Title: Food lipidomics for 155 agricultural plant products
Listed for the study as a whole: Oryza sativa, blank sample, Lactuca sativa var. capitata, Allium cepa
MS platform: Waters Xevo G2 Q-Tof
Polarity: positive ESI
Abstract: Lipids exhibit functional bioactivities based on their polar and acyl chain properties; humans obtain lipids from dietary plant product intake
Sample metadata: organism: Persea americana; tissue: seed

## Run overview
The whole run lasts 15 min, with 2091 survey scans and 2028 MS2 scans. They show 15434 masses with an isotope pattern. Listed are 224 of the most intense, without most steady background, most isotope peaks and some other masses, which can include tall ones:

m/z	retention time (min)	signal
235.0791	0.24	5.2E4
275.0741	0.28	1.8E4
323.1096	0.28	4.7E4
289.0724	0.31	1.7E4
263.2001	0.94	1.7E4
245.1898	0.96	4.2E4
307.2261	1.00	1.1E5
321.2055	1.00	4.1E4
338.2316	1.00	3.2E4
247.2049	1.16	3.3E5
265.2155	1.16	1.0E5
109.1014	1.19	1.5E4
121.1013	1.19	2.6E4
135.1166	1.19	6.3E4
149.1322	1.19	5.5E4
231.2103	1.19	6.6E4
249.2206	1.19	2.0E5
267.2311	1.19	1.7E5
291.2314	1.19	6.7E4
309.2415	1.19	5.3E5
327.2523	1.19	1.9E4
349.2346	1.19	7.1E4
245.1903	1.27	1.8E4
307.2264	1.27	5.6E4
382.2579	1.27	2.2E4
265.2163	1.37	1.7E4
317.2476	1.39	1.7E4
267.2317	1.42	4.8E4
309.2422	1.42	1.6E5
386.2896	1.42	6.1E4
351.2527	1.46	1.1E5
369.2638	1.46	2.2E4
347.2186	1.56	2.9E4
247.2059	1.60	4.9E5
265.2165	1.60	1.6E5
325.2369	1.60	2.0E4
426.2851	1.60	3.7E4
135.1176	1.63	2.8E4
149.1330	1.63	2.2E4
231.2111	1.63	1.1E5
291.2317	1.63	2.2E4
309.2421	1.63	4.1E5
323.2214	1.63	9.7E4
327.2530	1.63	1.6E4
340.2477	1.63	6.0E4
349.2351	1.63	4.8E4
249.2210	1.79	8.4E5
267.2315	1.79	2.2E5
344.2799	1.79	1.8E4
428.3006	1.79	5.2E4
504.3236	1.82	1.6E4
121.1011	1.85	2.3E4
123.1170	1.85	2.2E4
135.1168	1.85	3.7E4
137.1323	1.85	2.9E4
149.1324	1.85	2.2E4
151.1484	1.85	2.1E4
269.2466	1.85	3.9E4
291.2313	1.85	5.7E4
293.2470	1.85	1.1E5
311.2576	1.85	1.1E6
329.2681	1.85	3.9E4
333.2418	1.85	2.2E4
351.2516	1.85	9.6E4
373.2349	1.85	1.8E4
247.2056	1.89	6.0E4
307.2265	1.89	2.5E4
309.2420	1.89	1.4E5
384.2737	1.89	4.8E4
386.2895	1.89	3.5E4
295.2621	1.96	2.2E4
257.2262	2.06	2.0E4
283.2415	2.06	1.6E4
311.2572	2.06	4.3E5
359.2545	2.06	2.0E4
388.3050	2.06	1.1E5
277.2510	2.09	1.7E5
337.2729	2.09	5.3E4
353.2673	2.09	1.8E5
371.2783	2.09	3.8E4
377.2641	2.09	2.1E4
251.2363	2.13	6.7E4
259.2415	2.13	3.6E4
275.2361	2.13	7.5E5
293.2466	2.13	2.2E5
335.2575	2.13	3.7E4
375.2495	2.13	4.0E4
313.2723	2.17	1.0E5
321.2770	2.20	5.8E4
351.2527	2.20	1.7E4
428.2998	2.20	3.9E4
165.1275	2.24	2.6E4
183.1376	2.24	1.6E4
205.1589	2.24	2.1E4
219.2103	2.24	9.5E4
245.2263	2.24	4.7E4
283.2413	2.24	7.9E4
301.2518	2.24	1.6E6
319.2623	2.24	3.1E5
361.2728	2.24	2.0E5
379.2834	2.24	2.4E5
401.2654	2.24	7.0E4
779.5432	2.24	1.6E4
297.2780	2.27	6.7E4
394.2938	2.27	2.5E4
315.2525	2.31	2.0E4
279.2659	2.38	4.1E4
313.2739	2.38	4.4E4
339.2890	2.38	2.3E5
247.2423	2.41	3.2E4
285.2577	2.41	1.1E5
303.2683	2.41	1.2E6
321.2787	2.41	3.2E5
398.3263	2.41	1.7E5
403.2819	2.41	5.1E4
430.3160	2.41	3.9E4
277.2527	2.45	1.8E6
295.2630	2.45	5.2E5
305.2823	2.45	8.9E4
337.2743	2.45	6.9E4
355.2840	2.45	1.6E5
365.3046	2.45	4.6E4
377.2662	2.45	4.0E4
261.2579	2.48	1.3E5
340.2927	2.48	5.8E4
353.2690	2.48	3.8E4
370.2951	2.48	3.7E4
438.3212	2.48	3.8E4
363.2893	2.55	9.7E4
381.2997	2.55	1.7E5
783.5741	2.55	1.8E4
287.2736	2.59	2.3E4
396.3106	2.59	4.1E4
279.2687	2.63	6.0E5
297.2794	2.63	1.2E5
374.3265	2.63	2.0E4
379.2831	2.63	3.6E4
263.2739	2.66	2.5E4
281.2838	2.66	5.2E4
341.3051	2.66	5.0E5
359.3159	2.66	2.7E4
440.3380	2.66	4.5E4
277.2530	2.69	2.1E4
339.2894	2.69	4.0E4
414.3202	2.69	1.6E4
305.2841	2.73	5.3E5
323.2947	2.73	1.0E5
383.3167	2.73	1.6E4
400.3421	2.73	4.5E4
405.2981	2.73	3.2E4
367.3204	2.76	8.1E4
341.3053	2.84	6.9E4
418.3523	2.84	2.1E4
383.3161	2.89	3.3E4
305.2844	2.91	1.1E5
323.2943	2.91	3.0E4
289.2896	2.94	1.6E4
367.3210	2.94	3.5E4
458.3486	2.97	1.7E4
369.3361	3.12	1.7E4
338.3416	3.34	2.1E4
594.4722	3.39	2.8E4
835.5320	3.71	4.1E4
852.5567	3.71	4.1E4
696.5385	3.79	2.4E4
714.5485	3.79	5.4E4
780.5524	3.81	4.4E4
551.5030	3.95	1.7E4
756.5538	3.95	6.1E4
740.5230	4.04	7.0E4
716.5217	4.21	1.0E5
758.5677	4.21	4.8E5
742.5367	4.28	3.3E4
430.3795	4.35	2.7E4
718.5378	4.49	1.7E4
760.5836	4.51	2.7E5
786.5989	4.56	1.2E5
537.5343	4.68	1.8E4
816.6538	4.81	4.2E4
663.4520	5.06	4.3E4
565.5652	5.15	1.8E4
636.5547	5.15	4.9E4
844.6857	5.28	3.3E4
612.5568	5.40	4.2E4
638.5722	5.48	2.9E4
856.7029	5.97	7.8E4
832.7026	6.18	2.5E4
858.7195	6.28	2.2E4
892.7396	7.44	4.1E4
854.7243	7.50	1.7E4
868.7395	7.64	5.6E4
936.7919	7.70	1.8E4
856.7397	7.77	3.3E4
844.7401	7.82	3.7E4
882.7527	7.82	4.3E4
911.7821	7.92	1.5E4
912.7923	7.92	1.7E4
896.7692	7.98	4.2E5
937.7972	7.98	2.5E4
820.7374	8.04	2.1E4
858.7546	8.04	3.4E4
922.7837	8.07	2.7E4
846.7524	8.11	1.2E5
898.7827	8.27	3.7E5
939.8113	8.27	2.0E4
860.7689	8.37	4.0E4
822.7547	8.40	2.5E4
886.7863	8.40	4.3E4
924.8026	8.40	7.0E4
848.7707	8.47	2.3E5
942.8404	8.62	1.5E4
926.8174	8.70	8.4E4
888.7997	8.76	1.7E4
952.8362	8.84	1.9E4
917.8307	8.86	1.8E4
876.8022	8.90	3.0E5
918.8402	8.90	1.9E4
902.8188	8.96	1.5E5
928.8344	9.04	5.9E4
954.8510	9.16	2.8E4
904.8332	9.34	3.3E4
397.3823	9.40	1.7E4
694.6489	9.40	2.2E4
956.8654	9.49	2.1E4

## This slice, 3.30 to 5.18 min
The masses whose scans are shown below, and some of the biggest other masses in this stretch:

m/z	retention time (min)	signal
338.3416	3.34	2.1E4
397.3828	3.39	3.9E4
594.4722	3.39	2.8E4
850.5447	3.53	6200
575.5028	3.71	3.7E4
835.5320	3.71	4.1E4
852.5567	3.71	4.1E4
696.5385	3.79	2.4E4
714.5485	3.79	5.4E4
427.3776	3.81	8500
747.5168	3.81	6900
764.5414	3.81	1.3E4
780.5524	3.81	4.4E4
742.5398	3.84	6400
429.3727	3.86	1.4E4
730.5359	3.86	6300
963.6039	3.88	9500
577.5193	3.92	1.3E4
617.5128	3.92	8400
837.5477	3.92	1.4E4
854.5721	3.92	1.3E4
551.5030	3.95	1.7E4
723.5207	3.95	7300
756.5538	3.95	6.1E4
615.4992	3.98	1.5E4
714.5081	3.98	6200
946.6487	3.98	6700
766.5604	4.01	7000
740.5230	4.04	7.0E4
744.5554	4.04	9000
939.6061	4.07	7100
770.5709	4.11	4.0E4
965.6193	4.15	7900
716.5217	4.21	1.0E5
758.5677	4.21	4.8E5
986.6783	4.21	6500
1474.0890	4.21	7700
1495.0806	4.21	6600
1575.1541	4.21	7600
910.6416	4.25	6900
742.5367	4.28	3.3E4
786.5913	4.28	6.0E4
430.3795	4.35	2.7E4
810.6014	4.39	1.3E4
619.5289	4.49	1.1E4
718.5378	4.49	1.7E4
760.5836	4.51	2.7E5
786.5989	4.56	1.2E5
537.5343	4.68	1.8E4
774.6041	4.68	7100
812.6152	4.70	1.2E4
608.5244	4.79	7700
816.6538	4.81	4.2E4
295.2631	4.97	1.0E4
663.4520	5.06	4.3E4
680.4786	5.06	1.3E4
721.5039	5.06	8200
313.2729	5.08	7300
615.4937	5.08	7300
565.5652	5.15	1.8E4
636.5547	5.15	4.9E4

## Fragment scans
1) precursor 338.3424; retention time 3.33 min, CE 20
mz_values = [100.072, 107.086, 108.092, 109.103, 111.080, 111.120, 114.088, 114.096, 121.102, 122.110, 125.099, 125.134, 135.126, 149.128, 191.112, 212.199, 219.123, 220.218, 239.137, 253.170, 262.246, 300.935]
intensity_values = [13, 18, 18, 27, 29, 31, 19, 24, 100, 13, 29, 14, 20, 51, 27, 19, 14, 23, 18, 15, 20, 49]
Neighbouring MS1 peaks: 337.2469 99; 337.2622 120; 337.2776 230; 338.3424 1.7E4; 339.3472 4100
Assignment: Tentative composition C22H44NO+. Much of the strong signal is not assigned to this ion.

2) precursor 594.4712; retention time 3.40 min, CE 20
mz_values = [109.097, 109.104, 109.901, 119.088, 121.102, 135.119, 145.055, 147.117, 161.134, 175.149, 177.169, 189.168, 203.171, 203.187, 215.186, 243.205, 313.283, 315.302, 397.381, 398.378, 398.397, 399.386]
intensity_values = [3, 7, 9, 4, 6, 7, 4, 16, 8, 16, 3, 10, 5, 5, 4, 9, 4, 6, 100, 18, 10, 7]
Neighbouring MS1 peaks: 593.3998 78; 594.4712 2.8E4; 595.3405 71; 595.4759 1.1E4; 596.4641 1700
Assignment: Tentatively Daucosterol, CCC(CCC(C)C1CCC2C3CC=C4CC(OC5OC(CO)C(O)C(O)C5O)CCC4(C)C3CCC12C)C(C)C or a related isomer (C35H60O6, [M+NH4]+). Likely class: Steroids and steroid derivatives.
Fragment ions:
  147.117 C11H15+
  175.149 C13H19+
  397.381 C29H49+
  398.378 C28H48N+
  398.397 C25H52NO2+

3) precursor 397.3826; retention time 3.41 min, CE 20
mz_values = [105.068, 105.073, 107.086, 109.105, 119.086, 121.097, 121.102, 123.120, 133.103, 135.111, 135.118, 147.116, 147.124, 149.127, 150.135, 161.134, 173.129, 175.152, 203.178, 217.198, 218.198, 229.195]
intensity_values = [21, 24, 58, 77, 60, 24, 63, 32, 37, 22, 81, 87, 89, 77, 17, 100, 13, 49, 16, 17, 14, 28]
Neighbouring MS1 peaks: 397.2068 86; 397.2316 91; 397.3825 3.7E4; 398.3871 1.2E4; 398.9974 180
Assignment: Comes out with scan 2, whose fragments include this mass, so it may be a piece formed before the scan. Without that clue: Tentative composition C29H49+. Possibly formed in the source. Much of the strong signal is not assigned to this ion.

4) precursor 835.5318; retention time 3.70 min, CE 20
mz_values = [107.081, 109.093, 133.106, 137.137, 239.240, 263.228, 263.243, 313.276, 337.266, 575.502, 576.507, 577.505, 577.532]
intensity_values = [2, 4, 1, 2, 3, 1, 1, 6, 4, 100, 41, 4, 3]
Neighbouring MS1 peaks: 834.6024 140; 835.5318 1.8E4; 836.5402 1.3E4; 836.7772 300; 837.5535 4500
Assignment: A weak lead: PI 34:2, C43H79O13P, [M+H]+.
Fragment ions:
  313.276 C19H37O3+
  575.502 C37H67O4+

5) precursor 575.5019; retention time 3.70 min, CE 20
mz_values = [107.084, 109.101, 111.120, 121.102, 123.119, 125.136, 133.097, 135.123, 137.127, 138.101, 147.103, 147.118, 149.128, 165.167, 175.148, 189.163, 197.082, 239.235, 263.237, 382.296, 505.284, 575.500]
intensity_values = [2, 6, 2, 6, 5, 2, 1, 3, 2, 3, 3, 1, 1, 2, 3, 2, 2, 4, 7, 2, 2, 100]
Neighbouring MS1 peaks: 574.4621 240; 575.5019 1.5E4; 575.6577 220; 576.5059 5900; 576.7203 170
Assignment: Elutes with scan 4, which has this ion among its fragments, so it may be a piece broken off in the ion source. Without that clue: Tentative composition C37H67O4+. This scan alone may not settle the call.

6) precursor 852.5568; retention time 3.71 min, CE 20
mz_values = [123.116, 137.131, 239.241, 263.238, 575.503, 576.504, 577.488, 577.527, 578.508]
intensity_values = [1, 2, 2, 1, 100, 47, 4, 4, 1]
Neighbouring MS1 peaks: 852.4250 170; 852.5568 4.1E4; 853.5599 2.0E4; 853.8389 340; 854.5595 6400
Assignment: Appears at about the same time as scan 4, and together they fit one molecule, C43H79O13P, as [M+H]+ there and [M+NH4]+ here. PI 34:2, C43H79O13P, [M+NH4]+; phosphatidylinositol by its class-specific fragments.
Fragment ions:
  575.503 C37H67O4+

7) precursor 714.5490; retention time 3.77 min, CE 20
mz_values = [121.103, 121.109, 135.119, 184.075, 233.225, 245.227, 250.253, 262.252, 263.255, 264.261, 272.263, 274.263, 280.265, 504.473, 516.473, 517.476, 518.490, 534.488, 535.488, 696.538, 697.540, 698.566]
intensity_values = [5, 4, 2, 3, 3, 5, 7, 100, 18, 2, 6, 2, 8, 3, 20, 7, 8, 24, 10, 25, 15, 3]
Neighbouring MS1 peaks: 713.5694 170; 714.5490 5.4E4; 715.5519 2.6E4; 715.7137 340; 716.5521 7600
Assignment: A weak lead: HexCer 34:2;O3, C40H75NO9, [M+H]+.
Fragment ions:
  245.227 C18H29+
  250.253 C17H32N+
  262.252 C18H32N+
  280.265 C18H34NO+
  518.490 C34H64NO2+
  534.488 C34H64NO3+
  535.488 C38H63O+
  696.538 C40H74NO8+ loss of H2O

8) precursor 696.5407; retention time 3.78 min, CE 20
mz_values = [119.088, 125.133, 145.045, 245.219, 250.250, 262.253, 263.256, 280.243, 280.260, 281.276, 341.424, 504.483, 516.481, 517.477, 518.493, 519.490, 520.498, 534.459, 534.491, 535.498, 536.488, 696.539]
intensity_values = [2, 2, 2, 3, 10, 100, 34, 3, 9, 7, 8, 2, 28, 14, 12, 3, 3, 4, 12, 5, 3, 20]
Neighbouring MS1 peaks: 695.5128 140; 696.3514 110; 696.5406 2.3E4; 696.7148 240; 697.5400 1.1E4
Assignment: Comes out with scan 7, and the two masses fit one molecule, C40H75NO9, as [M+H]+ there and [M+H-H2O]+ here. That would make the ion C40H74NO8+.
Fragment ions:
  262.253 C18H32N+
  517.477 C38H61+
  518.493 C34H64NO2+
  534.491 C34H64NO3+
  696.539 C40H74NO8+ precursor

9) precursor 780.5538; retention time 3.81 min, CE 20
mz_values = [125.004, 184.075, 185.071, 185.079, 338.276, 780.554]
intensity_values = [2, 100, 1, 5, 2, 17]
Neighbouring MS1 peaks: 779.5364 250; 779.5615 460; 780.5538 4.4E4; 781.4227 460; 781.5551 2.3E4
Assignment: Fragments are those of a phosphatidylcholine. Mass fits PC 36:5, C44H78NO8P, as [M+H]+. Sum composition; the individual chains are not resolved.
Fragment ions:
  184.075 C12H10NO+
  780.554 C44H79NO8P+ precursor

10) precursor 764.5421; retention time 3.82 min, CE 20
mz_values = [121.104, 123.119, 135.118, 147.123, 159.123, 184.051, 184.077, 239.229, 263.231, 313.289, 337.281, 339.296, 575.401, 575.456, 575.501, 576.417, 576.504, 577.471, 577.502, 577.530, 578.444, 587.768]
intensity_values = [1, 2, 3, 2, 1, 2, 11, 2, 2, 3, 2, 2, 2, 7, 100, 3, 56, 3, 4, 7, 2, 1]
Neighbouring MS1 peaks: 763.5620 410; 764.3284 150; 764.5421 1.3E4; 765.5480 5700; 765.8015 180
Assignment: [M+NH4]+ of PG 34:2, C40H75O10P (rule-based lipid annotation). Sum composition; the individual chains are not resolved.
Fragment ions:
  184.077 C12H10NO+
  575.501 C37H67O4+
  577.502 C33H69O7+
  577.530 C34H74O4P+

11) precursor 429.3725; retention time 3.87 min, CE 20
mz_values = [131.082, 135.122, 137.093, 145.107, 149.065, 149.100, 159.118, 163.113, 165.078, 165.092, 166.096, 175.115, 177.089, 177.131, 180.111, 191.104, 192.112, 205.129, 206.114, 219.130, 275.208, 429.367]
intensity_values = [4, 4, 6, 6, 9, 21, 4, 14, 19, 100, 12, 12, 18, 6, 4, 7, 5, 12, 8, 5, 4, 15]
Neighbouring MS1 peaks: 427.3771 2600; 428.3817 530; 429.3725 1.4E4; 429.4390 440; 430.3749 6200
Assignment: Ion formula C29H49O2+; adduct and structure open.

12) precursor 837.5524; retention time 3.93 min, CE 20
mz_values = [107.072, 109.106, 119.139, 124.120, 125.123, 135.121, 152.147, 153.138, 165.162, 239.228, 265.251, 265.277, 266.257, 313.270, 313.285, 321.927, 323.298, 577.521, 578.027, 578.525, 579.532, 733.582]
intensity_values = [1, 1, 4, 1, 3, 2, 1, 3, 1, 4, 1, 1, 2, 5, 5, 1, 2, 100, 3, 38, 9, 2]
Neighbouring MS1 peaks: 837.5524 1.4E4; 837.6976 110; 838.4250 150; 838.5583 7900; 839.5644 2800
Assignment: Likely formula C43H81O13P ([M+H]+, ion C43H82O13P+). Likely class: Glycerophospholipids. This scan alone may not settle the call.
Fragment ions:
  577.521 C37H69O4+
  579.532 C37H71O4+

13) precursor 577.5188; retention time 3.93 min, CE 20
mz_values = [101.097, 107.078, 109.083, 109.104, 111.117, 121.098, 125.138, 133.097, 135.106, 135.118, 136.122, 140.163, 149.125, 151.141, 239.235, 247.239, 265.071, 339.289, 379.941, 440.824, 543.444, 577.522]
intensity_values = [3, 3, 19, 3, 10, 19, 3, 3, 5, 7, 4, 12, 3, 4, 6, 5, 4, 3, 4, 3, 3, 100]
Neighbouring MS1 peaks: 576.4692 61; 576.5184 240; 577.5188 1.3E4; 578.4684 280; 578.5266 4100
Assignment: Appears at about the same time as scan 12, whose fragments include this mass, so it may be a piece formed before the scan. From this scan alone: Tentative composition C37H69O4+.

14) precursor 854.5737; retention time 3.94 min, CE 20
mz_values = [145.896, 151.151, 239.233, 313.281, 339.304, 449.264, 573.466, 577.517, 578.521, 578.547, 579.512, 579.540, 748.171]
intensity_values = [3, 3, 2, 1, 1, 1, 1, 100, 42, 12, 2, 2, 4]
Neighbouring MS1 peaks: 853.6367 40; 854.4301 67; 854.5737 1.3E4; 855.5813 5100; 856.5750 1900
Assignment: Elutes with scan 12, and the two masses fit one molecule, C43H81O13P, as [M+H]+ there and [M+NH4]+ here. PI 34:1, C43H81O13P, [M+NH4]+; phosphatidylinositol by its class-specific fragments.
Fragment ions:
  577.517 C37H69O4+
  578.547 C37H72NO3+

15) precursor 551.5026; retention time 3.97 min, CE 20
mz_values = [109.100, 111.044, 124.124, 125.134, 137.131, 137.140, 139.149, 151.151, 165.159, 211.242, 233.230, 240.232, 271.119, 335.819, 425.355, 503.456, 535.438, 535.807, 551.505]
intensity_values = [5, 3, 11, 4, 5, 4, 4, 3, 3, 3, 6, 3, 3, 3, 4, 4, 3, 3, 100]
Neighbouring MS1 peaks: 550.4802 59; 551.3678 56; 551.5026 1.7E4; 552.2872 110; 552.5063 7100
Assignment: Tentative composition C35H67O4+. This scan alone may not settle the call.

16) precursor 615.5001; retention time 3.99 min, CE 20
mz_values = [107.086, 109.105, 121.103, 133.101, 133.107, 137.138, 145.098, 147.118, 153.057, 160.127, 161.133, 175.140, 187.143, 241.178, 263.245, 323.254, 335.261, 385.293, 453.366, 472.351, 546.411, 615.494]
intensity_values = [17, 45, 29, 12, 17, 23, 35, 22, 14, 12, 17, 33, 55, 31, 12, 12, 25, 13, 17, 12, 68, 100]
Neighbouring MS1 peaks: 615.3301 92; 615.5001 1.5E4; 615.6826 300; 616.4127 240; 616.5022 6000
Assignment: Ion formula C39H67O5+; adduct and structure open. This scan alone may not settle the call. Much of the strong signal is not assigned to this ion.

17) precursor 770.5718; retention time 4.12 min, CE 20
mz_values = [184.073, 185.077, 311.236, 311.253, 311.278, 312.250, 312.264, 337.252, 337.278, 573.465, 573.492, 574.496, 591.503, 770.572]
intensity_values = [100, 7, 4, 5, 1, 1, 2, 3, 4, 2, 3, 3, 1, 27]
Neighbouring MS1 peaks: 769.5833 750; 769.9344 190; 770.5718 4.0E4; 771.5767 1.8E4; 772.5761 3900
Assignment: Tentative composition C43H81NO8P+.
Fragment ions:
  184.073 C5H15NO4P+
  770.572 C43H81NO8P+ precursor

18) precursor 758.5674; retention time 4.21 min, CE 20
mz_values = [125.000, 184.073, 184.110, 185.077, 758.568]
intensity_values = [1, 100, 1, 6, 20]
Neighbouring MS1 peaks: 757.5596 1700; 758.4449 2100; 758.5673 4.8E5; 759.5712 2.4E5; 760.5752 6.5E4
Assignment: A weak lead: PC 34:2, C42H80NO8P, [M+H]+.
Fragment ions:
  184.073 C5H15NO4P+
  758.568 C42H81NO8P+ precursor

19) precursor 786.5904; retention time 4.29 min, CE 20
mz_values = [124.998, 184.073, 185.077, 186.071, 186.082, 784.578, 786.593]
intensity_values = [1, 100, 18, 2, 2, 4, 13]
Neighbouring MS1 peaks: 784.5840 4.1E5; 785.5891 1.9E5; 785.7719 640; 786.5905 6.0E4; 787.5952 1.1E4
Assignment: Probably PC 36:3, C44H82NO8P, as [M+H]+. What was isolated is the M+2 isotope of that ion.

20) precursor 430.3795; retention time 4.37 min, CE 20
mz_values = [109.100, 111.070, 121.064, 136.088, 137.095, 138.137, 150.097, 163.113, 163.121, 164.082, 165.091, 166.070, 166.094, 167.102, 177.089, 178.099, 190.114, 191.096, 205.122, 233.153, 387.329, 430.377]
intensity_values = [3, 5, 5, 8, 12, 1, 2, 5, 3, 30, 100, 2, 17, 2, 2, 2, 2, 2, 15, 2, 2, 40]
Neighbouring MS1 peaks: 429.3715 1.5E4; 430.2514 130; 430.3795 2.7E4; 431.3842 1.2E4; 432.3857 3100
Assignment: Tentative formulas, best first: C27H48N3O+, score 0.31. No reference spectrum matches.

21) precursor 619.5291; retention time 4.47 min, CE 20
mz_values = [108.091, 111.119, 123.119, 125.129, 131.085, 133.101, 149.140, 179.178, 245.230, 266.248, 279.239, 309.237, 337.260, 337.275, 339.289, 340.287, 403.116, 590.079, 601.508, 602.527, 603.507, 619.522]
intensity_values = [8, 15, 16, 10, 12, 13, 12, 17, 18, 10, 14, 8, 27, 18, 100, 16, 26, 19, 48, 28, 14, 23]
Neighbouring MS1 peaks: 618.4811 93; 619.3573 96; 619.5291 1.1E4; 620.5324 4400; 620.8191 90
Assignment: Tentative composition C39H71O5+.

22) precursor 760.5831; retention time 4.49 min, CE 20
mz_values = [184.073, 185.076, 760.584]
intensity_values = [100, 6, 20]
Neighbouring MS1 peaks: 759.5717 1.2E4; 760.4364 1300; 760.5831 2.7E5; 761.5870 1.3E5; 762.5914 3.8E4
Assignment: Likely formula C42H82NO8P ([M+H]+, ion C42H83NO8P+). Likely class: Glycerophospholipids.
Fragment ions:
  184.073 C5H15NO4P+
  760.584 C42H83NO8P+ precursor

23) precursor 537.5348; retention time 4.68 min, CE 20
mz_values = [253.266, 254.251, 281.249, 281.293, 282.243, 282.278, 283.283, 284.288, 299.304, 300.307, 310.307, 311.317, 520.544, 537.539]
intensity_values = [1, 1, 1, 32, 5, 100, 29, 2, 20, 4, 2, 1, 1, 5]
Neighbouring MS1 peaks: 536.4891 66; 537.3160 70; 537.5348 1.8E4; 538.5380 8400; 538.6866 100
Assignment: Likely formula C34H68N2O2 ([M+H]+, ion C34H69N2O2+). This scan alone may not settle the call.
Fragment ions:
  282.243 C17H32NO2+
  282.278 C18H36NO+
  299.304 C18H39N2O+
  537.539 C34H69N2O2+ precursor
Chance of each structure for C34H68N2O2 [M+H]+:
  N-[2-(hexadecanoylamino)ethyl]hexadecanamide, CCCCCCCCCCCCCCCC(=O)NCCNC(=O)CCCCCCCCCCCCCCC, p=0.44
  2-hexyl-N-[2-(2-hexyldecanoylamino)ethyl]decanamide, CCCCCCCCC(CCCCCC)C(=O)NCCNC(=O)C(CCCCCC)CCCCCCCC, p=0.03
  not listed, p=0.53

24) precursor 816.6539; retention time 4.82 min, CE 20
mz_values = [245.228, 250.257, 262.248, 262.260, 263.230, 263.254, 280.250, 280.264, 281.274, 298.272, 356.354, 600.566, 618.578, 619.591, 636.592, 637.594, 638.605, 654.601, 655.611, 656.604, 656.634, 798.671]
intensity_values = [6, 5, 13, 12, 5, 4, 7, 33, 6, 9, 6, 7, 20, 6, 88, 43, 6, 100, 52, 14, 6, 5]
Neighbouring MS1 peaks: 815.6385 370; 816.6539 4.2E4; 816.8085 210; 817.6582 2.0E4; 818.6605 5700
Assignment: A weak lead: HexCer 40:1;O4, C46H89NO10, [M+H]+.
Fragment ions:
  245.228 C18H29+
  280.264 C18H34NO+
  298.272 C18H36NO2+
  356.354 C22H46NO2+
  618.578 C40H76NO3+
  636.592 C40H78NO4+
  638.605 C40H80NO4+
  654.601 C40H80NO5+
  656.634 C44H82NO2+

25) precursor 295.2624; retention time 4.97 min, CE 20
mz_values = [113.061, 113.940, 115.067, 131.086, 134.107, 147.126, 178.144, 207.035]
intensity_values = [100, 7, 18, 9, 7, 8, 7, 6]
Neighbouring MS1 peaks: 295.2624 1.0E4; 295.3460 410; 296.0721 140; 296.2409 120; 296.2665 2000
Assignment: Tentative composition C19H35O2+. Another ion of the same compound would help confirm this. Much of the strong signal is not assigned to this ion.

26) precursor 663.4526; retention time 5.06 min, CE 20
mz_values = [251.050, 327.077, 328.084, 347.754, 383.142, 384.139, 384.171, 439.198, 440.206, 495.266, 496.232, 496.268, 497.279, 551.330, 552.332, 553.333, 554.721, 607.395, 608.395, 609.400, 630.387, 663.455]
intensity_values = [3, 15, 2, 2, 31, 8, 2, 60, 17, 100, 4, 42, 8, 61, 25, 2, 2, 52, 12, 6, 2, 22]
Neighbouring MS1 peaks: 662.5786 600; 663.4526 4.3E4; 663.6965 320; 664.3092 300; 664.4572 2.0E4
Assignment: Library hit: Tris(2,4-di-tert-butylphenyl)phosphate; C42H63O4P; [M+H]+; CC(C)(C)c1ccc(OP(=O)(Oc2ccc(C(C)(C)C)cc2C(C)(C)C)Oc2ccc(C(C)(C)C)cc2C(C)(C)C)c(C(C)(C)C)c1. A positional isomer or stereoisomer could give the same spectrum. Compound class: Organic acids and derivatives > Organic phosphoric acids and derivatives.
Fragment ions:
  327.077 C18H16O4P+
  383.142 C22H24O4P+
  495.266 C30H40O4P+
  551.330 C34H48O4P+
  607.395 C38H56O4P+ loss of C4H8
  608.395 C38H57O4P+•
  663.455 C42H64O4P+ precursor

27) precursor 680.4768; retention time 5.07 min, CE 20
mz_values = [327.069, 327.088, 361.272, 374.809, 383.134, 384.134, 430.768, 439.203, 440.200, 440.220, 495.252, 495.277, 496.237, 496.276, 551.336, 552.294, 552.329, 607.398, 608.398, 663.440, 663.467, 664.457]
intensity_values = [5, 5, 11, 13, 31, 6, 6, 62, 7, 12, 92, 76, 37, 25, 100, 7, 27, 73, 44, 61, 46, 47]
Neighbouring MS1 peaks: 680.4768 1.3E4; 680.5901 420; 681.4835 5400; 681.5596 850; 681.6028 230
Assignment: Comes out with scan 26, and together they fit one molecule, C42H63O4P, as [M+H]+ there and [M+NH4]+ here. The ion is then C42H67NO4P+.

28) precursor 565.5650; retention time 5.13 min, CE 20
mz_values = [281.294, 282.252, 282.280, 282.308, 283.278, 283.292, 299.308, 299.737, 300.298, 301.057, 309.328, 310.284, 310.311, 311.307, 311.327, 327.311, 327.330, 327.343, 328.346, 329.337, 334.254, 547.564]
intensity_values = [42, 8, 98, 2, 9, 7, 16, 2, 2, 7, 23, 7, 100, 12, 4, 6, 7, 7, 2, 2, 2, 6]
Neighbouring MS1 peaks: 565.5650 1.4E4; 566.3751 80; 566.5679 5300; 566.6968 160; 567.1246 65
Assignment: [M+H]+ of C36H72N2O2; probably N-[2-(hexadecanoylamino)ethyl]octadecanamide, CCCCCCCCCCCCCCCCCC(=O)NCCNC(=O)CCCCCCCCCCCCCCC or a near isomer.
Fragment ions:
  281.294 C18H37N2+
  282.280 C18H36NO+
  309.328 C20H41N2+
  310.311 C20H40NO+
  311.307 C19H39N2O+

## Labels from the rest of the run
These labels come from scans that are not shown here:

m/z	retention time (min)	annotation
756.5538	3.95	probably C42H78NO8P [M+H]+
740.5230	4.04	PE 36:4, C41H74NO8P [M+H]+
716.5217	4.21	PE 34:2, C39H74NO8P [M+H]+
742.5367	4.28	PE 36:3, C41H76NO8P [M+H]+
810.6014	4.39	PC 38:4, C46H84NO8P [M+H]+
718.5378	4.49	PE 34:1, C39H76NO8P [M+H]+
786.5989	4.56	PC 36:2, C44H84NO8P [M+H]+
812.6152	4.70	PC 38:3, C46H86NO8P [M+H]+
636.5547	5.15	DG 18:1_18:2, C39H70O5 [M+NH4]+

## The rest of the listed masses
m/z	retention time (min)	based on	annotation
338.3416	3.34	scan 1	tentatively C22H44NO+ (the spectrum may be mixed)
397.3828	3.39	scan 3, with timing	C29H49+, probably an in-source fragment of the molecule that gives 594.4722 (tentatively Daucosterol or an isomer)
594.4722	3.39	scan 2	tentatively Daucosterol or an isomer, C35H60O6 [M+NH4]+
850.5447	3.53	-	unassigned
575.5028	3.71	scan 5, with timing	C37H67O4+, probably an in-source fragment of the molecule that gives 852.5567 (PI 34:2)
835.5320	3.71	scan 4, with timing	probably [M+H]+ of the molecule that gives 852.5567 (PI 34:2)
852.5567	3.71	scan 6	PI 34:2, C43H79O13P [M+NH4]+
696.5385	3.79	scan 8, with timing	probably [M+H-H2O]+ of the molecule that gives 714.5485 (tentatively HexCer 34:2;O3)
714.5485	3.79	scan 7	tentatively HexCer 34:2;O3, C40H75NO9 [M+H]+
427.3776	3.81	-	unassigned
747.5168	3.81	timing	probably [M+H]+ of the molecule that gives 764.5414 (PG 34:2 or its isomer BMP)
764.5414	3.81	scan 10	PG 34:2 or its isomer BMP, C40H75O10P [M+NH4]+
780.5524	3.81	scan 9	PC 36:5, C44H78NO8P [M+H]+
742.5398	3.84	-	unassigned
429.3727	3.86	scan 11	probably C29H49O2+
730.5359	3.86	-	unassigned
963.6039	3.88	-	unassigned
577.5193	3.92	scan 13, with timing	C37H69O4+, probably an in-source fragment of the molecule that gives 854.5721 (PI 34:1)
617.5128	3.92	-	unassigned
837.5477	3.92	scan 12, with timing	probably [M+H]+ of the molecule that gives 854.5721 (PI 34:1)
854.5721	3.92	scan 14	PI 34:1, C43H81O13P [M+NH4]+
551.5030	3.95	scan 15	tentatively C35H67O4+
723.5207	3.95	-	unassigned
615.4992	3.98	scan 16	probably C39H67O5+ (the spectrum may be mixed)
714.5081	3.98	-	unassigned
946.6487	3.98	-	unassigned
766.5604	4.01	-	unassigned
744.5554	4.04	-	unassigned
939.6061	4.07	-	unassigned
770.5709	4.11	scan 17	tentatively C43H81NO8P+
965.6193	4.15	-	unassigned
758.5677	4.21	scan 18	tentatively PC 34:2, C42H80NO8P [M+H]+
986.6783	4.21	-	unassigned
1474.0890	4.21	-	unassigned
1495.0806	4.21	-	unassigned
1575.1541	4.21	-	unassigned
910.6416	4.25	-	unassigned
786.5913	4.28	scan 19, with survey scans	probably an isotope peak of 784.5837
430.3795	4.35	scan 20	unassigned
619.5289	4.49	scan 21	tentatively C39H71O5+
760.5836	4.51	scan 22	probably C42H82NO8P [M+H]+
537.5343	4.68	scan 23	probably C34H68N2O2 [M+H]+
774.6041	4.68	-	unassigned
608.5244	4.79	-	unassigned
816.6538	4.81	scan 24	tentatively HexCer 40:1;O4, C46H89NO10 [M+H]+
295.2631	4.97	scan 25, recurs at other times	tentatively C19H35O2+ (the spectrum may be mixed) (perhaps background, or a peak's tail)
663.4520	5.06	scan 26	putatively Tris(2,4-di-tert-butylphenyl)phosphate, C42H63O4P [M+H]+, usually a lab contaminant
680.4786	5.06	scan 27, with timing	probably [M+NH4]+ of the molecule that gives 663.4520 (putatively Tris(2,4-di-tert-butylphenyl)phosphate), usually a lab contaminant
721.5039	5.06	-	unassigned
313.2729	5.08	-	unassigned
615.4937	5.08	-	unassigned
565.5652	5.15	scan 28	likely N-[2-(hexadecanoylamino)ethyl]octadecanamide or an isomer, C36H72N2O2 [M+H]+, usually a lab contaminant

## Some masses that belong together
- At 3.39 min, 2 masses probably come from one molecule, tentatively Daucosterol or an isomer (C35H60O6): 594.4722 [M+NH4]+ and 397.3828 fragment.
- At 3.71 min, 3 masses probably come from one molecule, PI 34:2 (C43H79O13P): 852.5567 [M+NH4]+, 835.5320 [M+H]+ and 575.5028 fragment.
- At 3.79 min, 2 masses probably come from one molecule, tentatively HexCer 34:2;O3 (C40H75NO9): 714.5485 [M+H]+ and 696.5385 [M+H-H2O]+.
- At 3.81 min, 2 masses probably come from one molecule, PG 34:2 or its isomer BMP (C40H75O10P): 764.5414 [M+NH4]+ and 747.5168 [M+H]+.
- At 3.92 min, 3 masses probably come from one molecule, PI 34:1 (C43H81O13P): 854.5721 [M+NH4]+, 837.5477 [M+H]+ and 577.5193 fragment.
- At 5.06 min, 2 masses probably come from one molecule, putatively Tris(2,4-di-tert-butylphenyl)phosphate (C42H63O4P), usually a lab contaminant: 663.4520 [M+H]+ and 680.4786 [M+NH4]+.